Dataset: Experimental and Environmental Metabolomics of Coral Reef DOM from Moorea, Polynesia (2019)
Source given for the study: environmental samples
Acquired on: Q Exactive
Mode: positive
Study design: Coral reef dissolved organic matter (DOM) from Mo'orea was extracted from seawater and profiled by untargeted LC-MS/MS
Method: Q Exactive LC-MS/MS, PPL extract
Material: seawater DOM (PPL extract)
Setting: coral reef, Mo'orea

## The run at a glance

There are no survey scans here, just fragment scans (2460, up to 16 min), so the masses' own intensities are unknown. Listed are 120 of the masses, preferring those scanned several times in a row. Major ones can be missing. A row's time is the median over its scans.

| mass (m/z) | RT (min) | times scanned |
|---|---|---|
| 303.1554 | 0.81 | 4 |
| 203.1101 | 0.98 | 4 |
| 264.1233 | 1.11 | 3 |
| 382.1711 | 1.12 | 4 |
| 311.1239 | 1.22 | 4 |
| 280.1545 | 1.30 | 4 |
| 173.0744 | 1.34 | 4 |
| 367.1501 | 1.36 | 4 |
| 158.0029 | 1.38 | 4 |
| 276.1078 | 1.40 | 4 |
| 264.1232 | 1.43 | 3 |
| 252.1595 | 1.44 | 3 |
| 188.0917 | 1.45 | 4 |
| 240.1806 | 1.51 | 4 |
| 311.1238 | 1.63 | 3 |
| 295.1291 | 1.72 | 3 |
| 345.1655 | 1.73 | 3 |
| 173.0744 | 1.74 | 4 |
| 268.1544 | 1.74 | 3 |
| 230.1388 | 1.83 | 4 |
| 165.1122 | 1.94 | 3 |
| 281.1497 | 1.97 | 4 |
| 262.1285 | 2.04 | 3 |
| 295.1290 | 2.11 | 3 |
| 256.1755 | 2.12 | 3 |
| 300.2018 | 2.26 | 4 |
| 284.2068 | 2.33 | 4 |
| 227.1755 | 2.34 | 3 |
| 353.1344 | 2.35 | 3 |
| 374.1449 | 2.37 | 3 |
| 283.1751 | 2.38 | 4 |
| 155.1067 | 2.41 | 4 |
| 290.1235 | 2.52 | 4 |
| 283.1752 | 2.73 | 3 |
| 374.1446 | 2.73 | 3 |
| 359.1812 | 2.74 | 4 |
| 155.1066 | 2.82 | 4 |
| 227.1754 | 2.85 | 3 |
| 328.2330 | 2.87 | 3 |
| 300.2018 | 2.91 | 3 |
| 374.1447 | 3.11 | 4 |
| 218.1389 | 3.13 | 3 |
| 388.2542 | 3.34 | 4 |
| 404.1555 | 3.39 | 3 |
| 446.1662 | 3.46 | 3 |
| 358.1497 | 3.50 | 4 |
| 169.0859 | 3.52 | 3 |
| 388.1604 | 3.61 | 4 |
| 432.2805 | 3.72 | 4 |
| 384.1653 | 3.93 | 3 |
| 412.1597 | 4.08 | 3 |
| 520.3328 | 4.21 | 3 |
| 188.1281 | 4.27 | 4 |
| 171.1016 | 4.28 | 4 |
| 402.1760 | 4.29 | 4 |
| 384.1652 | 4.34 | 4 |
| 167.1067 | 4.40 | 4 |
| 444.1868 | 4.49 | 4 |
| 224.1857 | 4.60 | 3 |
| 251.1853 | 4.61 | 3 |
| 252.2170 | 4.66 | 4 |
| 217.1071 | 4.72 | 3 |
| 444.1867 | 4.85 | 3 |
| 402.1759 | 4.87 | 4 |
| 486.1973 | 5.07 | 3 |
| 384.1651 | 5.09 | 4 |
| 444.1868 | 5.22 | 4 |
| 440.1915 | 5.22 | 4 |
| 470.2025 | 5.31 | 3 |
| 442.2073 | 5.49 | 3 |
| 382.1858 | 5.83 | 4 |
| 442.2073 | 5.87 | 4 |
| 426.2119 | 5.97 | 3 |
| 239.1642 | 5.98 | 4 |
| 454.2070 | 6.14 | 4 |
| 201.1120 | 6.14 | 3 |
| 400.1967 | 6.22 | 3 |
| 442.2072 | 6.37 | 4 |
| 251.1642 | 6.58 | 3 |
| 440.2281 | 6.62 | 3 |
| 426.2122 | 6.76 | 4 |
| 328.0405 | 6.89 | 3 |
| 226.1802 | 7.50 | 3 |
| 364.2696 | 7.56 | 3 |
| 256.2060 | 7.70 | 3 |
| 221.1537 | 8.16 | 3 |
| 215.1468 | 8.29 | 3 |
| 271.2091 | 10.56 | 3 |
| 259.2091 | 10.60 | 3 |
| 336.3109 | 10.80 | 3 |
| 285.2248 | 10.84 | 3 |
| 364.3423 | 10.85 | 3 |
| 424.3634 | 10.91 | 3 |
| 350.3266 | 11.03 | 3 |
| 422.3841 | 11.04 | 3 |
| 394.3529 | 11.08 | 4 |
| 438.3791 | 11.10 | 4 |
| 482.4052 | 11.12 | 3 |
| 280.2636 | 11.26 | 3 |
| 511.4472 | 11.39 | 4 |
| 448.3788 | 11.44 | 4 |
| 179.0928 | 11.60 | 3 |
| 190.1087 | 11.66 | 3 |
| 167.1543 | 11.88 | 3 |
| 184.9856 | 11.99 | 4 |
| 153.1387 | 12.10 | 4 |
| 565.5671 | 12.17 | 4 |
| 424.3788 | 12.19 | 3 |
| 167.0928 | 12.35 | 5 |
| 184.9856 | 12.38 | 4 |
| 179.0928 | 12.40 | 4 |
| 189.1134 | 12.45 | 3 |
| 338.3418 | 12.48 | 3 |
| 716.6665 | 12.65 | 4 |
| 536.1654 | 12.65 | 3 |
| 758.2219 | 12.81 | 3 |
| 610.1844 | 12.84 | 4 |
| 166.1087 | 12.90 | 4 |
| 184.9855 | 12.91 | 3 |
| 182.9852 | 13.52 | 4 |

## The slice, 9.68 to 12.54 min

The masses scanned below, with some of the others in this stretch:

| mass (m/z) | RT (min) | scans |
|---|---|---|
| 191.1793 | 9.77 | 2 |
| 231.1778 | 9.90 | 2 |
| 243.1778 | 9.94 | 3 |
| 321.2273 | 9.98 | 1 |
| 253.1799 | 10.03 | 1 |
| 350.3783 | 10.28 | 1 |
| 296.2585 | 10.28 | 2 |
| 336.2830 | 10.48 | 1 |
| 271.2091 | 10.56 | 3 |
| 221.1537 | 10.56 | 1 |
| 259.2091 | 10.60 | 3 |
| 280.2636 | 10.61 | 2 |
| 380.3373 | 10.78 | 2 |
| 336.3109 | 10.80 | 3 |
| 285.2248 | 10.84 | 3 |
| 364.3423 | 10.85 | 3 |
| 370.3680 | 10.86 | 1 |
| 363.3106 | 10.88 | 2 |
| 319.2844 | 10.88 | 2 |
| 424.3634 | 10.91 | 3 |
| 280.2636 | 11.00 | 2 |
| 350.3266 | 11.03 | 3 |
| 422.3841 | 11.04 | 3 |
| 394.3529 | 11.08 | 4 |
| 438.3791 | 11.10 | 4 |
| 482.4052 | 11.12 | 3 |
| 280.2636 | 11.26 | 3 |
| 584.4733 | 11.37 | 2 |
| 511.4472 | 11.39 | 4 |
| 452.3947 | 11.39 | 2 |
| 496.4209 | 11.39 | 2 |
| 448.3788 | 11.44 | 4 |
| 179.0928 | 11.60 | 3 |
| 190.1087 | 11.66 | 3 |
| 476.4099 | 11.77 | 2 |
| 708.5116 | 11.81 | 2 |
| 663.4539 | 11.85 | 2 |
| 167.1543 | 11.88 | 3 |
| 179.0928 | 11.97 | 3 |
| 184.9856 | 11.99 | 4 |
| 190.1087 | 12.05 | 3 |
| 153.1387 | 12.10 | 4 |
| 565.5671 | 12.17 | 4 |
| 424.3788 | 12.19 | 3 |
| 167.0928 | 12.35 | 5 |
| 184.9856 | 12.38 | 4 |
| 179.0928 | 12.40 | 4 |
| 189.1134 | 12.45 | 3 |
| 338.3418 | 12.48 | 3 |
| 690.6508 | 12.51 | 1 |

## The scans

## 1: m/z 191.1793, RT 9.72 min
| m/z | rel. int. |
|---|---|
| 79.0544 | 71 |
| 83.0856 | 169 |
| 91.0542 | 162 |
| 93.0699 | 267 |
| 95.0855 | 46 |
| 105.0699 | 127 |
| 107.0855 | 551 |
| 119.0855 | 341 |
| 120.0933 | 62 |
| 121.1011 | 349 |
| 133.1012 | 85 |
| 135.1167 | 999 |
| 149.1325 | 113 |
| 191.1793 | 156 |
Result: Ion formula C14H23+; adduct and structure open. May be an in-source fragment. Confidence 1.00.
Fragment ions: 79.0544 C6H7+ | 83.0856 C6H11+ | 91.0542 C7H7+ | 93.0699 C7H9+ | 95.0855 C7H11+ | 105.0699 C8H9+ | 107.0855 C8H11+ | 119.0855 C9H11+ | 121.1011 C9H13+ | 133.1012 C10H13+ | 135.1167 C10H15+ | 149.1325 C11H17+ | 191.1793 C14H23+ (precursor)

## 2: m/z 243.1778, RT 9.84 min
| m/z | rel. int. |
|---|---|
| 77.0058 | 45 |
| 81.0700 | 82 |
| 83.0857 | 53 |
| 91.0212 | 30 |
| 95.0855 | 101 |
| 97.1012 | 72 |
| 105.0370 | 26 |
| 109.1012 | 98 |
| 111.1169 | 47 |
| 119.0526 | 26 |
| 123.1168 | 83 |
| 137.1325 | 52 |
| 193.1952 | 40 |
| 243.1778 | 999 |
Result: Ion formula C14H27OS+; adduct and structure open. Confidence 0.90.
Fragment ions: 77.0058 C2H5OS+ | 81.0700 C6H9+ | 83.0857 C6H11+ | 91.0212 C3H7OS+ | 95.0855 C7H11+ | 97.1012 C7H13+ | 105.0370 C4H9OS+ | 109.1012 C8H13+ | 111.1169 C8H15+ | 119.0526 C5H11OS+ | 123.1168 C9H15+ | 137.1325 C10H17+ | 193.1952 C14H25+ | 243.1778 C14H27OS+ (precursor)

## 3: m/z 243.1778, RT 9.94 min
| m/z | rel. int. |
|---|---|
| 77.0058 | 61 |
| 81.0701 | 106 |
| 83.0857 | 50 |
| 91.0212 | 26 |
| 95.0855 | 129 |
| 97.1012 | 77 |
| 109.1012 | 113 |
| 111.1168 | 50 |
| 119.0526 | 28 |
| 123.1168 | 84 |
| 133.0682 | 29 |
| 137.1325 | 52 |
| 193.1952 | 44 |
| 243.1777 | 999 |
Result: Ion formula C14H27OS+; adduct and structure open. Confidence 0.90.
Fragment ions: 77.0058 C2H5OS+ | 81.0701 C6H9+ | 83.0857 C6H11+ | 91.0212 C3H7OS+ | 95.0855 C7H11+ | 97.1012 C7H13+ | 109.1012 C8H13+ | 111.1168 C8H15+ | 119.0526 C5H11OS+ | 123.1168 C9H15+ | 133.0682 C6H13OS+ | 137.1325 C10H17+ | 193.1952 C14H25+ | 243.1777 C14H27OS+ (precursor)

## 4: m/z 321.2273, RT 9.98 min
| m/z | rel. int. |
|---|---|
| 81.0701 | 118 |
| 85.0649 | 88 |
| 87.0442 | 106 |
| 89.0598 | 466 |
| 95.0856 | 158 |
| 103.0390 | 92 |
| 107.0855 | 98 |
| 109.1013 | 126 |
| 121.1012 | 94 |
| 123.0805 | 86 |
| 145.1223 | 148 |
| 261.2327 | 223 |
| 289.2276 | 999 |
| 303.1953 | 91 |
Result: C16H33O6+; most likely C16H32O6 as [M+H]+. No structure assigned.

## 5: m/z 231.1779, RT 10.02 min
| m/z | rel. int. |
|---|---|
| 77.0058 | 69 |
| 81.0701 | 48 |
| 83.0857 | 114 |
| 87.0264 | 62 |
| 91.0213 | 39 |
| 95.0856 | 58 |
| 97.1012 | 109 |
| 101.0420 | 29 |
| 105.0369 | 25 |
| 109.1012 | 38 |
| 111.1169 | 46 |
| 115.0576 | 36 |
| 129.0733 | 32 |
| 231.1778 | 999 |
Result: C13H27OS+; most likely C13H26OS as [M+H]+. No structure assigned. Confidence 0.96.
Fragment ions: 77.0058 C2H5OS+ | 81.0701 C6H9+ | 83.0857 C6H11+ | 87.0264 C4H7S+ | 91.0213 C3H7OS+ | 95.0856 C7H11+ | 97.1012 C7H13+ | 101.0420 C5H9S+ | 105.0369 C4H9OS+ | 109.1012 C8H13+ | 111.1169 C8H15+ | 115.0576 C6H11S+ | 129.0733 C7H13S+ | 231.1778 C13H27OS+ (precursor)

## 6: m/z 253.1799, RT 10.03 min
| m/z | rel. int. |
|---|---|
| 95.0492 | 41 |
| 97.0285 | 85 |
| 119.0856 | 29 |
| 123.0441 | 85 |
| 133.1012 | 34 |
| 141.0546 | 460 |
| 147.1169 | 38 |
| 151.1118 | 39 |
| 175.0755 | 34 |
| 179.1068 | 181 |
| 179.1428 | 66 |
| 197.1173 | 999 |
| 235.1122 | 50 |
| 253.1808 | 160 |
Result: C15H25O3+; most likely C15H24O3 as [M+H]+. No structure assigned. Confidence 0.95.
Fragment ions: 95.0492 C6H7O+ | 97.0285 C5H5O2+ | 123.0441 C7H7O2+ | 141.0546 C7H9O3+ | 179.1068 C11H15O2+ | 179.1428 C12H19O+ | 197.1173 C11H17O3+ | 253.1808 C15H25O3+ (precursor)

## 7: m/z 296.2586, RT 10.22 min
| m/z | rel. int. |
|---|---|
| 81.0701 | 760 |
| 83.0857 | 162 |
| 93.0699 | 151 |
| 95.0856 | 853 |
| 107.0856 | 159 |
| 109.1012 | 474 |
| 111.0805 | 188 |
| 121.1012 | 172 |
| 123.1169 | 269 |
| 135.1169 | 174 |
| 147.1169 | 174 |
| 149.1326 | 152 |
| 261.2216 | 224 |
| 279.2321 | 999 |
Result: Ion formula C18H34NO2+; adduct and structure open. Confidence 1.00.
Fragment ions: 81.0701 C6H9+ | 83.0857 C6H11+ | 93.0699 C7H9+ | 95.0856 C7H11+ | 107.0856 C8H11+ | 109.1012 C8H13+ | 111.0805 C7H11O+ | 121.1012 C9H13+ | 123.1169 C9H15+ | 135.1169 C10H15+ | 147.1169 C11H15+ | 149.1326 C11H17+ | 261.2216 C18H29O+ | 279.2321 C18H31O2+

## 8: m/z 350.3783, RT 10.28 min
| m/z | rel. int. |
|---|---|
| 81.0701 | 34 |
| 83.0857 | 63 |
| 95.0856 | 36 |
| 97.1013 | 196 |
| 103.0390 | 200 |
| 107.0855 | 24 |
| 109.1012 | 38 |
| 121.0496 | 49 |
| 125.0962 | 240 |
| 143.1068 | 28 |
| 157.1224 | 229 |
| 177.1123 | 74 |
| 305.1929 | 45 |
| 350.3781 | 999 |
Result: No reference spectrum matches. No confident formula. Low-mass fragments fit 143.1068 C8H15O2+, 125.0962 C8H13O+, 121.0496 C4H9O4+, 109.1012 C8H13+, 107.0855 C8H11+, 103.0390 C4H7O3+, 97.1013 C7H13+, 95.0856 C7H11+, 83.0857 C6H11+, 81.0701 C6H9+.

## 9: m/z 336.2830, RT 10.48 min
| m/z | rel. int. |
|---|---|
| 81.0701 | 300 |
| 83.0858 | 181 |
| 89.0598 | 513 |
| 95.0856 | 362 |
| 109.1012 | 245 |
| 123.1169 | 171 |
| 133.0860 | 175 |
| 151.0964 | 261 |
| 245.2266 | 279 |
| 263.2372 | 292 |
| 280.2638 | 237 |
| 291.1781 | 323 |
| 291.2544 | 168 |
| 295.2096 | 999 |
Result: Best ion formula, uncertain: C18H39O5+. What was isolated is the M+1 isotope of that ion. Confidence 0.65.

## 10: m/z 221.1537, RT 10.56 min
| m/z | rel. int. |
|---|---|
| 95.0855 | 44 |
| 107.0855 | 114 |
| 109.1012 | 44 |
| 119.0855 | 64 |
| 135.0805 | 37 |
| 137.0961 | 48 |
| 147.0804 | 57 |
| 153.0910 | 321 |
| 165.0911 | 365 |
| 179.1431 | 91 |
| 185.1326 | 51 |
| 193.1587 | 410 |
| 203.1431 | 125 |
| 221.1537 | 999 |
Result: Ion formula C14H21O2+; adduct and structure open. Confidence 1.00.
Fragment ions: 95.0855 C7H11+ | 107.0855 C8H11+ | 109.1012 C8H13+ | 119.0855 C9H11+ | 135.0805 C9H11O+ | 137.0961 C9H13O+ | 147.0804 C10H11O+ | 153.0910 C9H13O2+ | 165.0911 C10H13O2+ | 179.1431 C12H19O+ | 185.1326 C14H17+ | 193.1587 C13H21O+ | 203.1431 C14H19O+ | 221.1537 C14H21O2+ (precursor)

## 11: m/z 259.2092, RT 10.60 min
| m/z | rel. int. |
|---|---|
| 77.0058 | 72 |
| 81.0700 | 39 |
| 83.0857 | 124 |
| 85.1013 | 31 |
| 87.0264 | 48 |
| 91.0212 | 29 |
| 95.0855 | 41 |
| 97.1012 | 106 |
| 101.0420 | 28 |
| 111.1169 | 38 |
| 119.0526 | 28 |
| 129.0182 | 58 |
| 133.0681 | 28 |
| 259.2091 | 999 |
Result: C15H31OS+; most likely C15H30OS as [M+H]+. No structure assigned. Confidence 0.92.
Fragment ions: 77.0058 C2H5OS+ | 81.0700 C6H9+ | 83.0857 C6H11+ | 85.1013 C6H13+ | 87.0264 C4H7S+ | 91.0212 C3H7OS+ | 95.0855 C7H11+ | 97.1012 C7H13+ | 101.0420 C5H9S+ | 111.1169 C8H15+ | 119.0526 C5H11OS+ | 133.0681 C6H13OS+ | 259.2091 C15H31OS+ (precursor)

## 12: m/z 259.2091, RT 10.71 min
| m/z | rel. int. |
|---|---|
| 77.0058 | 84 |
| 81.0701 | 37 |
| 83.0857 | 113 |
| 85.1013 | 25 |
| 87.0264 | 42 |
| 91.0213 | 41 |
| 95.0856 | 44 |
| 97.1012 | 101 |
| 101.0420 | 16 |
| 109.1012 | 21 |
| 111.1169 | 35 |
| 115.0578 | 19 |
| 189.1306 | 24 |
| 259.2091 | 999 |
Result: C15H31OS+; most likely C15H30OS as [M+H]+. No structure assigned. Confidence 0.92.
Fragment ions: 77.0058 C2H5OS+ | 81.0701 C6H9+ | 83.0857 C6H11+ | 85.1013 C6H13+ | 87.0264 C4H7S+ | 91.0213 C3H7OS+ | 95.0856 C7H11+ | 97.1012 C7H13+ | 101.0420 C5H9S+ | 109.1012 C8H13+ | 111.1169 C8H15+ | 115.0578 C6H11S+ | 189.1306 C10H21OS+ | 259.2091 C15H31OS+ (precursor)

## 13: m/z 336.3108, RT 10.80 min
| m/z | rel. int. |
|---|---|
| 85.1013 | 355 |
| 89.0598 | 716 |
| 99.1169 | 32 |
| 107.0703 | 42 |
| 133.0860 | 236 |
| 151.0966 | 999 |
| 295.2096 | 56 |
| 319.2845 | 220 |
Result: [M+NH4]+ of C18H38O4; probably Triethylene Glycol Monododecyl Ether, CCCCCCCCCCCCOCCOCCOCCO or a near isomer. Confidence 0.72. Likely class: Organooxygen compounds.
Fragment ions: 85.1013 C6H13+ | 107.0703 C4H11O3+ | 151.0966 C6H15O4+ | 319.2845 C18H39O4+

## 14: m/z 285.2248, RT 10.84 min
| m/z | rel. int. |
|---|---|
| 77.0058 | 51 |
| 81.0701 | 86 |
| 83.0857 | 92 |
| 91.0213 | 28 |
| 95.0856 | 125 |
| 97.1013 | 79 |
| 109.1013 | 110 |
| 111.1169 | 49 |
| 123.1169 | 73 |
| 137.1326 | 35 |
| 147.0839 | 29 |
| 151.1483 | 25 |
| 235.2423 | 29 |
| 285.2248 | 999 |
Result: C17H33OS+; most likely C17H32OS as [M+H]+. No structure assigned. Confidence 0.91.
Fragment ions: 77.0058 C2H5OS+ | 81.0701 C6H9+ | 83.0857 C6H11+ | 91.0213 C3H7OS+ | 95.0856 C7H11+ | 97.1013 C7H13+ | 109.1013 C8H13+ | 111.1169 C8H15+ | 123.1169 C9H15+ | 137.1326 C10H17+ | 147.0839 C7H15OS+ | 151.1483 C11H19+ | 235.2423 C17H31+ | 285.2248 C17H33OS+ (precursor)

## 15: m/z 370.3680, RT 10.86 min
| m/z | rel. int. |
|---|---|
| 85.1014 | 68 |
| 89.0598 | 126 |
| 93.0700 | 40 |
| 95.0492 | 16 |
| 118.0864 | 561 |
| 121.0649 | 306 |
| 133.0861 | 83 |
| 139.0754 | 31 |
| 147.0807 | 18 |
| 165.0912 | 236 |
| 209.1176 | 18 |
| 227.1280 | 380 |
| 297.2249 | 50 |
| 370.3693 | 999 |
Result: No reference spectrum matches. No confident formula. Low-mass fragments fit 165.0912 C10H13O2+, 139.0754 C8H11O2+, 133.0861 C6H13O3+, 121.0649 C8H9O+, 118.0864 C5H12NO2+, 93.0700 C7H9+, 89.0598 C4H9O2+, 85.1014 C6H13+.

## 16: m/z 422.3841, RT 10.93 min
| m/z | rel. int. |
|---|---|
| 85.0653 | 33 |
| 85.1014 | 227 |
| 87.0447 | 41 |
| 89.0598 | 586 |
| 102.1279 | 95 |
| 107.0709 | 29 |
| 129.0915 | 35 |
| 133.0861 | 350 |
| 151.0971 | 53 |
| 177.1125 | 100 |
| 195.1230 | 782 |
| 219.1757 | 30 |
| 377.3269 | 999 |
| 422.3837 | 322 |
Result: C23H52NO5+; most likely C23H48O5 as [M+NH4]+. No structure assigned. Confidence 0.97. Likely class: Organooxygen compounds.
Fragment ions: 85.1014 C6H13+ | 87.0447 C4H7O2+ | 151.0971 C6H15O4+ | 195.1230 C8H19O5+ | 377.3269 C21H45O5+ | 422.3837 C23H52NO5+ (precursor)
Ranked candidates for C23H48O5 [M+NH4]+: 2-[2-[2-(2-pentadecoxyethoxy)ethoxy]ethoxy]ethanol, CCCCCCCCCCCCCCCOCCOCCOCCOCCO 45% | CCCCCCCCCCCC(C)CCOCCOCCOCCOCCO (in silico) 3% | something else 52%

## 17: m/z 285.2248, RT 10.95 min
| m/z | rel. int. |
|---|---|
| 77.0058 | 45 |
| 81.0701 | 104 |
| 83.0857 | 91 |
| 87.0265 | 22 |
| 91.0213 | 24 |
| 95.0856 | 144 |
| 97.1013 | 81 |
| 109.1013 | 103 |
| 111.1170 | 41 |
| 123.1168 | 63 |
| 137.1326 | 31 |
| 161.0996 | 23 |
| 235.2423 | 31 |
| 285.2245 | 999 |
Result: C17H33OS+; most likely C17H32OS as [M+H]+. No structure assigned. Confidence 0.91.
Fragment ions: 77.0058 C2H5OS+ | 81.0701 C6H9+ | 83.0857 C6H11+ | 87.0265 C4H7S+ | 91.0213 C3H7OS+ | 95.0856 C7H11+ | 97.1013 C7H13+ | 109.1013 C8H13+ | 111.1170 C8H15+ | 123.1168 C9H15+ | 137.1326 C10H17+ | 161.0996 C8H17OS+ | 235.2423 C17H31+ | 285.2245 C17H33OS+ (precursor)

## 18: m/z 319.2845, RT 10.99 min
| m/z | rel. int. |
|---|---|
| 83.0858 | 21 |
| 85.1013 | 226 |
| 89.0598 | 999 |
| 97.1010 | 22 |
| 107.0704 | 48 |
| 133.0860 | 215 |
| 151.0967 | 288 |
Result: Appears at about the same time as scan 13, and together they fit one molecule, C18H38O4, as [M+NH4]+ there and [M+H]+ here. Tentative: Triethylene Glycol Monododecyl Ether (C18H38O4, [M+H]+), CCCCCCCCCCCCOCCOCCOCCO, or a close isomer. Branching and double-bond position are not determined by this spectrum.
Fragment ions: 85.1013 C6H13+ | 97.1010 C7H13+ | 107.0704 C4H11O3+ | 151.0967 C6H15O4+

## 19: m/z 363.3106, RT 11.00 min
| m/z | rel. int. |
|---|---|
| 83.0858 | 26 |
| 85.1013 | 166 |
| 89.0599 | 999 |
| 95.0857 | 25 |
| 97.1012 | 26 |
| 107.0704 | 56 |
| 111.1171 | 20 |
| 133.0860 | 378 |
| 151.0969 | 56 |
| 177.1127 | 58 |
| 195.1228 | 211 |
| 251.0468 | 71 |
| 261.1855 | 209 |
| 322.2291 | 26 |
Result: Ion formula C20H43O5+; adduct and structure open. Confidence 1.00. Likely class: Organooxygen compounds.
Fragment ions: 85.1013 C6H13+ | 107.0704 C4H11O3+ | 151.0969 C6H15O4+ | 195.1228 C8H19O5+

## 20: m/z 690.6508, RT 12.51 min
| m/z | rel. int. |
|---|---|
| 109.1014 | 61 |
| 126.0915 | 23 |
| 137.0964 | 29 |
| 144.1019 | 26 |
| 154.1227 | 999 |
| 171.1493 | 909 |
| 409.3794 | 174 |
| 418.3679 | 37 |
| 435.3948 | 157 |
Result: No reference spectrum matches. Candidate ion formulas, none certain: C43H84N3O3+, score 0.44. Low-mass fragments fit 171.1493 C9H19N2O+, 154.1227 C9H16NO+, 109.1014 C8H13+.

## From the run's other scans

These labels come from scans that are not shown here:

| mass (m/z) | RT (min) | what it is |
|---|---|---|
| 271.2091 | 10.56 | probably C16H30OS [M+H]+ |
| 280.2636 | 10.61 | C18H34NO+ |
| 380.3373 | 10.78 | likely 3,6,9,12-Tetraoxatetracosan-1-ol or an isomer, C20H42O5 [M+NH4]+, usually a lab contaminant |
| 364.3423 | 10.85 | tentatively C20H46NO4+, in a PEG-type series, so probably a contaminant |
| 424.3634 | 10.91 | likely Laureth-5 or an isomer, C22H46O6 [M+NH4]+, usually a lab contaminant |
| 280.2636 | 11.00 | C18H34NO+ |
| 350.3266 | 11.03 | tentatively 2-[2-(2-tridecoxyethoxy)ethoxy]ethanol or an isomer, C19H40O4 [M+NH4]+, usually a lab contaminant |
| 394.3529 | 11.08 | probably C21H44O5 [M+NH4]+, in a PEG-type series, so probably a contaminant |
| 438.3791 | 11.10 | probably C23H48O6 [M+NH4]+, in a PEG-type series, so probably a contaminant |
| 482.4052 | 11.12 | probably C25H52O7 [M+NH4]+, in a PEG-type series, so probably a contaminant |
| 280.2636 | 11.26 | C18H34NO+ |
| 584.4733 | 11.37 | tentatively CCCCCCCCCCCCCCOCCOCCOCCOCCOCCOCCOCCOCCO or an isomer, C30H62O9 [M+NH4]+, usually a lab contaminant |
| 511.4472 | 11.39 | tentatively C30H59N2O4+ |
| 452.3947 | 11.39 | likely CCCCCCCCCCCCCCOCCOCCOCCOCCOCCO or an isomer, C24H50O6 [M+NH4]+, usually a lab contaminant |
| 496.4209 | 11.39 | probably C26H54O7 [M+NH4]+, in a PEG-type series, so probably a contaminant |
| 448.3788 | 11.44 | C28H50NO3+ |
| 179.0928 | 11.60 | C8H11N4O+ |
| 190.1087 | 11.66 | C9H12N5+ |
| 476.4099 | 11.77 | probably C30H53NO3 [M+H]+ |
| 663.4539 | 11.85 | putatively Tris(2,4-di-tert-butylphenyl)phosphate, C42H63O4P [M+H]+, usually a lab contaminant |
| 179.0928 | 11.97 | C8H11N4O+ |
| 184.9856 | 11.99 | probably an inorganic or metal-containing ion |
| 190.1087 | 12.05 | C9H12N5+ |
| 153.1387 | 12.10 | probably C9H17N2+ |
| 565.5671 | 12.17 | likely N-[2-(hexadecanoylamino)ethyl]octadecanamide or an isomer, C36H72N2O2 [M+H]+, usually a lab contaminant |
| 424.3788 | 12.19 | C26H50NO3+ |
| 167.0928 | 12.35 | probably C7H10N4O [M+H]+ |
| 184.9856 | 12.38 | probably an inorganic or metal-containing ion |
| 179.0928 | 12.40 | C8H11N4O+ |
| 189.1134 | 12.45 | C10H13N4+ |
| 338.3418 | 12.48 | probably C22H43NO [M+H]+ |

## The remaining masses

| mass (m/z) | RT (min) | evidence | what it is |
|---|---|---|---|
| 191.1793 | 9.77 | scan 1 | C14H23+ |
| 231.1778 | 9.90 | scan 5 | probably C13H26OS [M+H]+ |
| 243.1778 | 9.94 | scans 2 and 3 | C14H27OS+ |
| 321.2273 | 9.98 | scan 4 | probably C16H32O6 [M+H]+ |
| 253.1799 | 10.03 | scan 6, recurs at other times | probably C15H24O3 [M+H]+ (perhaps background, or a peak's tail) |
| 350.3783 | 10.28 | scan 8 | not assigned |
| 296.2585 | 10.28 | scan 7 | C18H34NO2+ |
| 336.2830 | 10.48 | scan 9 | perhaps an isotope peak of C18H39O5+ |
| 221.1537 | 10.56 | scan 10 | C14H21O2+ |
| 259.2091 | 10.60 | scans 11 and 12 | probably C15H30OS [M+H]+ |
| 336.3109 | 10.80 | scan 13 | likely Triethylene Glycol Monododecyl Ether or an isomer, C18H38O4 [M+NH4]+, usually a lab contaminant |
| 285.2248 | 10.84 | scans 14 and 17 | probably C17H32OS [M+H]+ |
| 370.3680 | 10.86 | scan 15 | not assigned |
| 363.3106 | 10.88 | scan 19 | C20H43O5+ |
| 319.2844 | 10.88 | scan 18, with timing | probably [M+H]+ of the molecule that gives 336.3109 (likely Triethylene Glycol Monododecyl Ether or an isomer), usually a lab contaminant |
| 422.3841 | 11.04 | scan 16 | probably C23H48O5 [M+NH4]+ |
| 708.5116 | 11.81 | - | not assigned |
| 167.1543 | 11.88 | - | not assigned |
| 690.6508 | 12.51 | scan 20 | not assigned |

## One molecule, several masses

- At 10.80 min, 2 masses probably come from one molecule, likely Triethylene Glycol Monododecyl Ether or an isomer (C18H38O4), usually a lab contaminant: 336.3109 [M+NH4]+ and 319.2844 [M+H]+.